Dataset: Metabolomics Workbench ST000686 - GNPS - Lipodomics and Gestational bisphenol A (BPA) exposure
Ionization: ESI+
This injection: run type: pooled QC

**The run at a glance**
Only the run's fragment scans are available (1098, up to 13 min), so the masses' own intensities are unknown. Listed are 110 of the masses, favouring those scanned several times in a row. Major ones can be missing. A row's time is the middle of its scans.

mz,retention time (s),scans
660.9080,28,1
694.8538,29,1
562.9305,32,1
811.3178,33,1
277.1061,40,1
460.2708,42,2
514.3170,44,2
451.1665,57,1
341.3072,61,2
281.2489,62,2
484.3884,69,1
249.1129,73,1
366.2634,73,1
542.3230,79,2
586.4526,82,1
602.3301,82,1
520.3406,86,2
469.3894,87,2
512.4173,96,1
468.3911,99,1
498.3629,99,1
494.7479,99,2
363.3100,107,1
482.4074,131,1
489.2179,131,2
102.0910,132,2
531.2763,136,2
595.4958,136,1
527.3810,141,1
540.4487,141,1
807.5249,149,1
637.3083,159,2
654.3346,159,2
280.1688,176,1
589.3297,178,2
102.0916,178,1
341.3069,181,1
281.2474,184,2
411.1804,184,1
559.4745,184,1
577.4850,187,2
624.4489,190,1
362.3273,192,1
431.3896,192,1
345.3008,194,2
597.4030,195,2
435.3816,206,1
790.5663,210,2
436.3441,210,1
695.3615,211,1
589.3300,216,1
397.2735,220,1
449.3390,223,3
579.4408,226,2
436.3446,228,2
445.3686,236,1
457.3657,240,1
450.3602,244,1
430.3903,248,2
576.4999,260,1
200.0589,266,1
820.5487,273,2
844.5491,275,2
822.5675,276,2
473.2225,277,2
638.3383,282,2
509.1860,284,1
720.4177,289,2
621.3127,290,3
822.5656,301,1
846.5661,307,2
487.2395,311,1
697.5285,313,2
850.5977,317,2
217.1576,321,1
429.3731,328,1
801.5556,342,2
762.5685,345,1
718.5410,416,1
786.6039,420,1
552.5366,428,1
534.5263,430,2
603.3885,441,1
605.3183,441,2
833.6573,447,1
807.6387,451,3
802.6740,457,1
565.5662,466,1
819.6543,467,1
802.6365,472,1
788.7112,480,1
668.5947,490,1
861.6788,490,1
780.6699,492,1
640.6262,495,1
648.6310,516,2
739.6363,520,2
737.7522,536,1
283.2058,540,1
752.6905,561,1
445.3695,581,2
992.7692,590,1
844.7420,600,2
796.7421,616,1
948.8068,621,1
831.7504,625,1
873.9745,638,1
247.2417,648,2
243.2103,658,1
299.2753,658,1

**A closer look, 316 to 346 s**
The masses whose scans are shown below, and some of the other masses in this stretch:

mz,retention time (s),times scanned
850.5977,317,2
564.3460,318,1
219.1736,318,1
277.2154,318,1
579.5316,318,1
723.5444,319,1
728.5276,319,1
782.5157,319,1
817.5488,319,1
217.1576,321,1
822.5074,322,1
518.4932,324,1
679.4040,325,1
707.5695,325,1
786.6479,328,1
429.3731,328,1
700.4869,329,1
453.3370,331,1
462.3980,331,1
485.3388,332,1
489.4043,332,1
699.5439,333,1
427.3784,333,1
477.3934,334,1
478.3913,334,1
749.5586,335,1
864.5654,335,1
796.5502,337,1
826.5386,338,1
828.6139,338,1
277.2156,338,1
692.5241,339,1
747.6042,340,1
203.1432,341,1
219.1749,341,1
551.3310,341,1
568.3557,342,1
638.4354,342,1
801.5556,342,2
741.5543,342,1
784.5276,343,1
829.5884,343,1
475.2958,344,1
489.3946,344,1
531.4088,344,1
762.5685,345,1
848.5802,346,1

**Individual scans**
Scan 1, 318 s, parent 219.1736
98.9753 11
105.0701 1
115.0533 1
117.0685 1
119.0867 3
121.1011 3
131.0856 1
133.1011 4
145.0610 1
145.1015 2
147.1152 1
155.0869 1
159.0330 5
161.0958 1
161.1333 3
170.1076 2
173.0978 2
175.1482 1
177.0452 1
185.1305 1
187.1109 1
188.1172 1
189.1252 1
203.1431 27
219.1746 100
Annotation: Composition C15H23O+; not identified further.
Peaks:
  115.0533: C9H7+
  117.0685: C9H9+
  119.0867: C9H11+
  121.1011: C9H13+
  131.0856: C10H11+
  133.1011: C10H13+
  145.1015: C11H13+
  161.0958: C11H13O+
  161.1333: C12H17+
  175.1482: C13H19+
  203.1431: C14H19O+
  219.1746: precursor

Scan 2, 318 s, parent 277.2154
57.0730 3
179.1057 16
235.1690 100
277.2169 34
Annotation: Ion C18H29O2+, likely [M+H]+ of C18H28O2; structure open.
Peaks:
  179.1057: C11H15O2+
  235.1690: C15H23O2+
  277.2169: precursor

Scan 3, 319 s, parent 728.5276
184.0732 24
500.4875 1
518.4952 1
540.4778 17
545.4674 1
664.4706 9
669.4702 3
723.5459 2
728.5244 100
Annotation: PC 32:3, C40H74NO8P, [M+H]+; phosphatidylcholine by its class-specific fragments.
Peaks:
  184.0732: C5H15NO4P+
  518.4952: C34H64NO2+
  540.4778: C36H62NO2+
  664.4706: C38H67NO6P+
  728.5244: precursor

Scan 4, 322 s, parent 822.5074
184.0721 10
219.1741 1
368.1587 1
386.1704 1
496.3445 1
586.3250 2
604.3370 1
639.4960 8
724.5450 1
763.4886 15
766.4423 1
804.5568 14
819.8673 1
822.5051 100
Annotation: Lipid: PC 40:12 (C48H72NO8P, [M+H]+).
Peaks:
  184.0721: C5H15NO4P+
  386.1704: C18H29NO6P+
  496.3445: C31H46NO4+
  586.3250: C33H49NO6P+
  604.3370: C33H51NO7P+
  639.4960: C41H67O5+
  766.4423: C44H65NO8P+
  822.5051: precursor

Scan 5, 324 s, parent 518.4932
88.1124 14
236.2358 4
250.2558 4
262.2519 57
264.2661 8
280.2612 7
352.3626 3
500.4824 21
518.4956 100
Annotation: A weak lead: Cer 34:2;O2, C34H65NO3, [M+H-H2O]+.
Peaks:
  88.1124: C5H14N+
  236.2358: C16H30N+
  262.2519: C18H32N+
  264.2661: C18H34N+
  280.2612: C18H34NO+
  500.4824: C34H62NO+
  518.4956: precursor

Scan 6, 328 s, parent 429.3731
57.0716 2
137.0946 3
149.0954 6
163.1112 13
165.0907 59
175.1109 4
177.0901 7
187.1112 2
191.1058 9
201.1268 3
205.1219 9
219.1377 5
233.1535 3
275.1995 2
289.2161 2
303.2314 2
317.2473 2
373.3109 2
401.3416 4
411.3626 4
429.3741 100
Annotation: Composition C29H49O2+; not identified further. Class: Prenol lipids.
Possible structures (probability):
  Cc1c(C)c2c(c(C)c1O)C=CC(C)(CCCC(C)CCCC(C)CCCC(C)C)O2 as [M+H]+ (12%)
  Tocopherylquinone, CC1=C(C)C(=O)C(CCC(C)(O)CCCC(C)CCCC(C)CCCC(C)C)=C(C)C1=O as [M+H-H2O]+ (9%)
  Cc1c(C)c2c(c(C)c1O)CCC(C)(CCCC(C)CCCC(C)CCCC(C)(C)O)O2 as [M+H-H2O]+ (4%)
  13-hydroxy-alpha-tocopherol, Cc1c(C)c2c(c(C)c1O)CCC(C)(CCCC(C)CCCC(C)CCCC(C)CO)O2 as [M+H-H2O]+ (3%)
  other (72%)
Peaks:
  137.0946: C9H13O+
  149.0954: C10H13O+
  163.1112: C11H15O+
  165.0907: C10H13O2+
  175.1109: C12H15O+
  177.0901: C11H13O2+
  191.1058: C12H15O2+
  201.1268: C14H17O+
  205.1219: C13H17O2+
  219.1377: C14H19O2+
  233.1535: C15H21O2+
  401.3416: C27H45O2+
  411.3626: C29H47O+
  429.3741: precursor

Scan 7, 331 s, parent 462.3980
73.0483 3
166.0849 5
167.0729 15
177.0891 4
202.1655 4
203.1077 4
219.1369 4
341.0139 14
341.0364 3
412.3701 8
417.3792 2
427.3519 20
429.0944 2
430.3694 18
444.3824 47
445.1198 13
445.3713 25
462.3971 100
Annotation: Precursor loses NH3 to 445.3713, H2O to 444.3824, CH4O to 430.3694. Formula: undetermined. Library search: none.

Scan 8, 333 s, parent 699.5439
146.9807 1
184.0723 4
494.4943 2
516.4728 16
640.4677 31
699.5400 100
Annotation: Ion C37H77N2NaO6P+, likely [M+Na]+ of C37H77N2O6P; structure open.
Peaks:
  494.4943: C32H64NO2+
  640.4677: C34H68NNaO6P+
  699.5400: precursor

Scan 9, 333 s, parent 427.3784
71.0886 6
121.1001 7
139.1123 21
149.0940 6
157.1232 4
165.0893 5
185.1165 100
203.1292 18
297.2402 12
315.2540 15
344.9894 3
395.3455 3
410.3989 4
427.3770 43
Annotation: Ion C26H51O4+, likely [M+H]+ of C26H50O4; structure open. Class: Fatty Acyls.
Peaks:
  121.1001: C9H13+
  139.1123: C9H15O+
  185.1165: C10H17O3+
  203.1292: C10H19O4+
  297.2402: C18H33O3+
  315.2540: C18H35O4+
  427.3770: precursor

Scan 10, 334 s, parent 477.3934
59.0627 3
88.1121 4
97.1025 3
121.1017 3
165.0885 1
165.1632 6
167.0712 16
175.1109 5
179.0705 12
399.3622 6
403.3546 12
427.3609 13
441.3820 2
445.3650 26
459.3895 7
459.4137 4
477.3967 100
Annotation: Precursor loses CH4O to 445.3650. Small ions: 121.1017 C9H13+, 97.1025 C7H13+, 88.1121 C5H14N+. Formula: undetermined. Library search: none.

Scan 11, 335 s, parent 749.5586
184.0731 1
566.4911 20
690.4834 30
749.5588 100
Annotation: Ion C41H79N2NaO6P+, likely [M+Na]+ of C41H79N2O6P; structure open. Class: Sphingolipids.
Peaks:
  690.4834: C38H70NNaO6P+
  749.5588: precursor

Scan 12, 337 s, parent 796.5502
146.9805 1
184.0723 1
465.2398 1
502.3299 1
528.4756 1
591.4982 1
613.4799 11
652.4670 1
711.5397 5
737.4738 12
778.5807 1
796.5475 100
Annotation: [M+Na]+ of PC 34:2;O, C42H80NO9P.
Peaks:
  146.9805: C2H5NaO4P+
  465.2398: C23H39NaO6P+
  737.4738: C39H71NaO9P+
  796.5475: precursor

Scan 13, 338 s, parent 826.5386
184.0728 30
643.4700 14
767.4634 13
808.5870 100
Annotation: Composition C46H78NNaO8P+; not identified further. A better scan would help confirm this.

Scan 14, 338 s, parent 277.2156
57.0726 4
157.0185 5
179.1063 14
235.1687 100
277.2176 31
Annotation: Ion C18H29O2+, likely [M+H]+ of C18H28O2; structure open.
Peaks:
  179.1063: C11H15O2+
  235.1687: C15H23O2+
  277.2176: precursor

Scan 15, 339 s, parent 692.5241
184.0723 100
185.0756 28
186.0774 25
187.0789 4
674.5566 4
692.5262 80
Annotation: Level 3: PC 29:0 | C37H74NO8P | [M+H]+.
Peaks:
  184.0723: C5H15NO4P+
  692.5262: precursor

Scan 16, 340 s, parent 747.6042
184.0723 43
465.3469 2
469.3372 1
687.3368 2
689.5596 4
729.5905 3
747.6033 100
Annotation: Likely the lipid SM 36:1;O3 (C41H83N2O7P, [M+H]+).
Peaks:
  184.0723: C5H15NO4P+
  465.3469: C23H50N2O5P+
  689.5596: C38H78N2O6P+
  729.5905: C41H82N2O6P+
  747.6033: precursor

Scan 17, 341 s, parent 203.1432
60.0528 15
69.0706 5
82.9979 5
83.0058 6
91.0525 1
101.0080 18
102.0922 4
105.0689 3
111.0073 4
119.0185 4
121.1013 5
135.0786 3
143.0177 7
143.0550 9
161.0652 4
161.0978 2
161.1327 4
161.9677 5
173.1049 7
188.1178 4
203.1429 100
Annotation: Ion formula probably C14H19O+. Possibly formed in the source.

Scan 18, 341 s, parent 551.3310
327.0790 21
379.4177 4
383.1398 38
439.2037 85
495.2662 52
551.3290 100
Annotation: Tentatively bis(2,4-ditert-butylphenyl) phenyl phosphate, CC(C)(C)c1ccc(OP(=O)(Oc2ccccc2)Oc2ccc(C(C)(C)C)cc2C(C)(C)C)c(C(C)(C)C)c1 (C34H47O4P, [M+H]+). Class: Organic phosphoric acids and derivatives.
Possible structures for C34H47O4P [M+H]+ (probability):
  bis(2,4-ditert-butylphenyl) phenyl phosphate, CC(C)(C)c1ccc(OP(=O)(Oc2ccccc2)Oc2ccc(C(C)(C)C)cc2C(C)(C)C)c(C(C)(C)C)c1 (55%)
  other (45%)
Peaks:
  327.0790: C18H16O4P+
  383.1398: C22H24O4P+
  439.2037: C26H32O4P+
  495.2662: C30H40O4P+
  551.3290: precursor

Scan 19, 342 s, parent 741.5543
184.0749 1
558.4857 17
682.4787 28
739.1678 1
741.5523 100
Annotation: Ion C39H79N2NaO7P+, likely [M+Na]+ of C39H79N2O7P; structure open. Class: Sphingolipids.
Peaks:
  682.4787: C36H70NNaO7P+
  741.5523: precursor

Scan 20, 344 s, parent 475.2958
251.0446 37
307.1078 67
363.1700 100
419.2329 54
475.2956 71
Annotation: Tentatively bis(2,4-ditert-butylphenyl) hydrogen phosphate, CC(C)(C)c1ccc(OP(=O)(O)Oc2ccc(C(C)(C)C)cc2C(C)(C)C)c(C(C)(C)C)c1 (C28H43O4P, [M+H]+). Class: Organic phosphoric acids and derivatives.
Possible structures for C28H43O4P [M+H]+ (probability):
  bis(2,4-ditert-butylphenyl) hydrogen phosphate, CC(C)(C)c1ccc(OP(=O)(O)Oc2ccc(C(C)(C)C)cc2C(C)(C)C)c(C(C)(C)C)c1 (70%)
  other (30%)
Peaks:
  251.0446: C12H12O4P+
  307.1078: C16H20O4P+
  363.1700: C20H28O4P+
  419.2329: C24H36O4P+
  475.2956: precursor

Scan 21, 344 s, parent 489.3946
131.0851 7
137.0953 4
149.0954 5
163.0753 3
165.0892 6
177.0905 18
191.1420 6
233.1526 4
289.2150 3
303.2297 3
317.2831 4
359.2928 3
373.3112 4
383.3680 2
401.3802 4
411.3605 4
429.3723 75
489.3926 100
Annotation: Composition C31H53O4+; not identified further.
Peaks:
  131.0851: C10H11+
  137.0953: C9H13O+
  149.0954: C10H13O+
  177.0905: C11H13O2+
  191.1420: C13H19O+
  233.1526: C15H21O2+
  289.2150: C19H29O2+
  317.2831: C22H37O+
  359.2928: C24H39O2+
  373.3112: C25H41O2+
  401.3802: C28H49O+
  411.3605: C29H47O+
  429.3723: C29H49O2+
  489.3926: precursor

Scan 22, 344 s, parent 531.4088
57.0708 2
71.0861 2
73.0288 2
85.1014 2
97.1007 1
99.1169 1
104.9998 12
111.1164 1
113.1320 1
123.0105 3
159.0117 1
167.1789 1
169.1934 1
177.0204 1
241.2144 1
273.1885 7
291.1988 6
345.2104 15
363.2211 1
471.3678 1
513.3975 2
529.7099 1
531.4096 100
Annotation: Ion C30H59O5S+, likely [M+H]+ of C30H58O5S; structure open. Class: Carboxylic acids and derivatives.
Possible structures for C30H58O5S [M+H]+ (probability):
  CCCCCCCCCCCCOC(=O)CCSCCC(=O)OCCCCCCCCCCCCO (in silico) (14%)
  Didodecyl 3,3'-sulphinylbispropionate, CCCCCCCCCCCCOC(=O)CC[S+]([O-])CCC(=O)OCCCCCCCCCCCC (13%)
  CCCCCCCCCCCCOC(=O)CCSCCC(=O)OCCCCCCC(O)CCCCC (8%)
  other (65%)
Peaks:
  57.0708: C4H9+
  71.0861: C5H11+
  73.0288: C3H5O2+
  85.1014: C6H13+
  97.1007: C7H13+
  99.1169: C7H15+
  104.9998: C3H5O2S+
  111.1164: C8H15+
  123.0105: C3H7O3S+
  169.1934: C12H25+
  177.0204: C6H9O4S+
  241.2144: C15H29O2+
  273.1885: C15H29O2S+
  291.1988: C15H31O3S+
  345.2104: C18H33O4S+
  363.2211: C18H35O5S+
  513.3975: C30H57O4S+
  531.4096: precursor

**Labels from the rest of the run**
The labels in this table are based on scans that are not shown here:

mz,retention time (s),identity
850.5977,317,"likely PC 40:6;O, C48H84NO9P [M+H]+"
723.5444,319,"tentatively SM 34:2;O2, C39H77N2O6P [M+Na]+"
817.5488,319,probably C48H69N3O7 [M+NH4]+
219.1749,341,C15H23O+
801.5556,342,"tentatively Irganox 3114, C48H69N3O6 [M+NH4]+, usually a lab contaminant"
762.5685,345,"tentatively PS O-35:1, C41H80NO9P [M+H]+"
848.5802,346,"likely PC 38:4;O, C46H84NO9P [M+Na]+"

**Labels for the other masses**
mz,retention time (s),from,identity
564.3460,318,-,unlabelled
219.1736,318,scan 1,C15H23O+
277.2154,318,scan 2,probably C18H28O2 [M+H]+
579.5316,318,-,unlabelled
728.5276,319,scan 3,"PC 32:3, C40H74NO8P [M+H]+"
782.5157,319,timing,probably [M+H-H2O]+ of the molecule that gives 817.5488 (C48H69N3O7)
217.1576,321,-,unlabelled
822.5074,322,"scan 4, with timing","PC 40:12, C48H72NO8P [M+H]+, though it may just be [M+Na]+ of the molecule that gives 817.5488 (C48H69N3O7)"
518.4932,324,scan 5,"tentatively Cer 34:2;O2, C34H65NO3 [M+H-H2O]+"
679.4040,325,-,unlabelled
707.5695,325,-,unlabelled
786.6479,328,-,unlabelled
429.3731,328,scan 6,C29H49O2+
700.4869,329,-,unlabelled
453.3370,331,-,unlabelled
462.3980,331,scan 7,unlabelled
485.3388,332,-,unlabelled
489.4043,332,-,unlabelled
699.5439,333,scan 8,probably C37H77N2O6P [M+Na]+
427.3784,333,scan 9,probably C26H50O4 [M+H]+
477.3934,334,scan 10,unlabelled
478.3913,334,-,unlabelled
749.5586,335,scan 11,probably C41H79N2O6P [M+Na]+
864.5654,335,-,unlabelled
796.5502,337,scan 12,"PC 34:2;O, C42H80NO9P [M+Na]+"
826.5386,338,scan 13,probably C46H78NNaO8P+
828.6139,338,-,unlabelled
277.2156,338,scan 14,probably C18H28O2 [M+H]+
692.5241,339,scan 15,"PC 29:0, C37H74NO8P [M+H]+"
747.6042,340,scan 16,"likely SM 36:1;O3, C41H83N2O7P [M+H]+"
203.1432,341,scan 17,tentatively C14H19O+
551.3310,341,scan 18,"tentatively bis(2,4-ditert-butylphenyl) phenyl phosphate, C34H47O4P [M+H]+, usually a lab contaminant"
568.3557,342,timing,"probably [M+NH4]+ of the molecule that gives 551.3310 (tentatively bis(2,4-ditert-butylphenyl) phenyl phosphate), usually a lab contaminant"
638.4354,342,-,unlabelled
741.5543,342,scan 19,probably C39H79N2O7P [M+Na]+
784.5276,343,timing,"probably [M+H]+ of the molecule that gives 801.5556 (tentatively Irganox 3114), usually a lab contaminant"
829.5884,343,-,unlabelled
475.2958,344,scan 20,"tentatively bis(2,4-ditert-butylphenyl) hydrogen phosphate, C28H43O4P [M+H]+, usually a lab contaminant"
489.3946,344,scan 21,C31H53O4+
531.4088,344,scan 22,probably C30H58O5S [M+H]+

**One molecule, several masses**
- At 319 s, 2 masses probably come from one molecule, C48H69N3O7: 817.5488 [M+NH4]+ and 782.5157 [M+H-H2O]+.
- At 341 s, 2 masses probably come from one molecule, tentatively bis(2,4-ditert-butylphenyl) phenyl phosphate (C34H47O4P), usually a lab contaminant: 551.3310 [M+H]+ and 568.3557 [M+NH4]+.
- At 342 s, 2 masses probably come from one molecule, tentatively Irganox 3114 (C48H69N3O6), usually a lab contaminant: 801.5556 [M+NH4]+ and 784.5276 [M+H]+.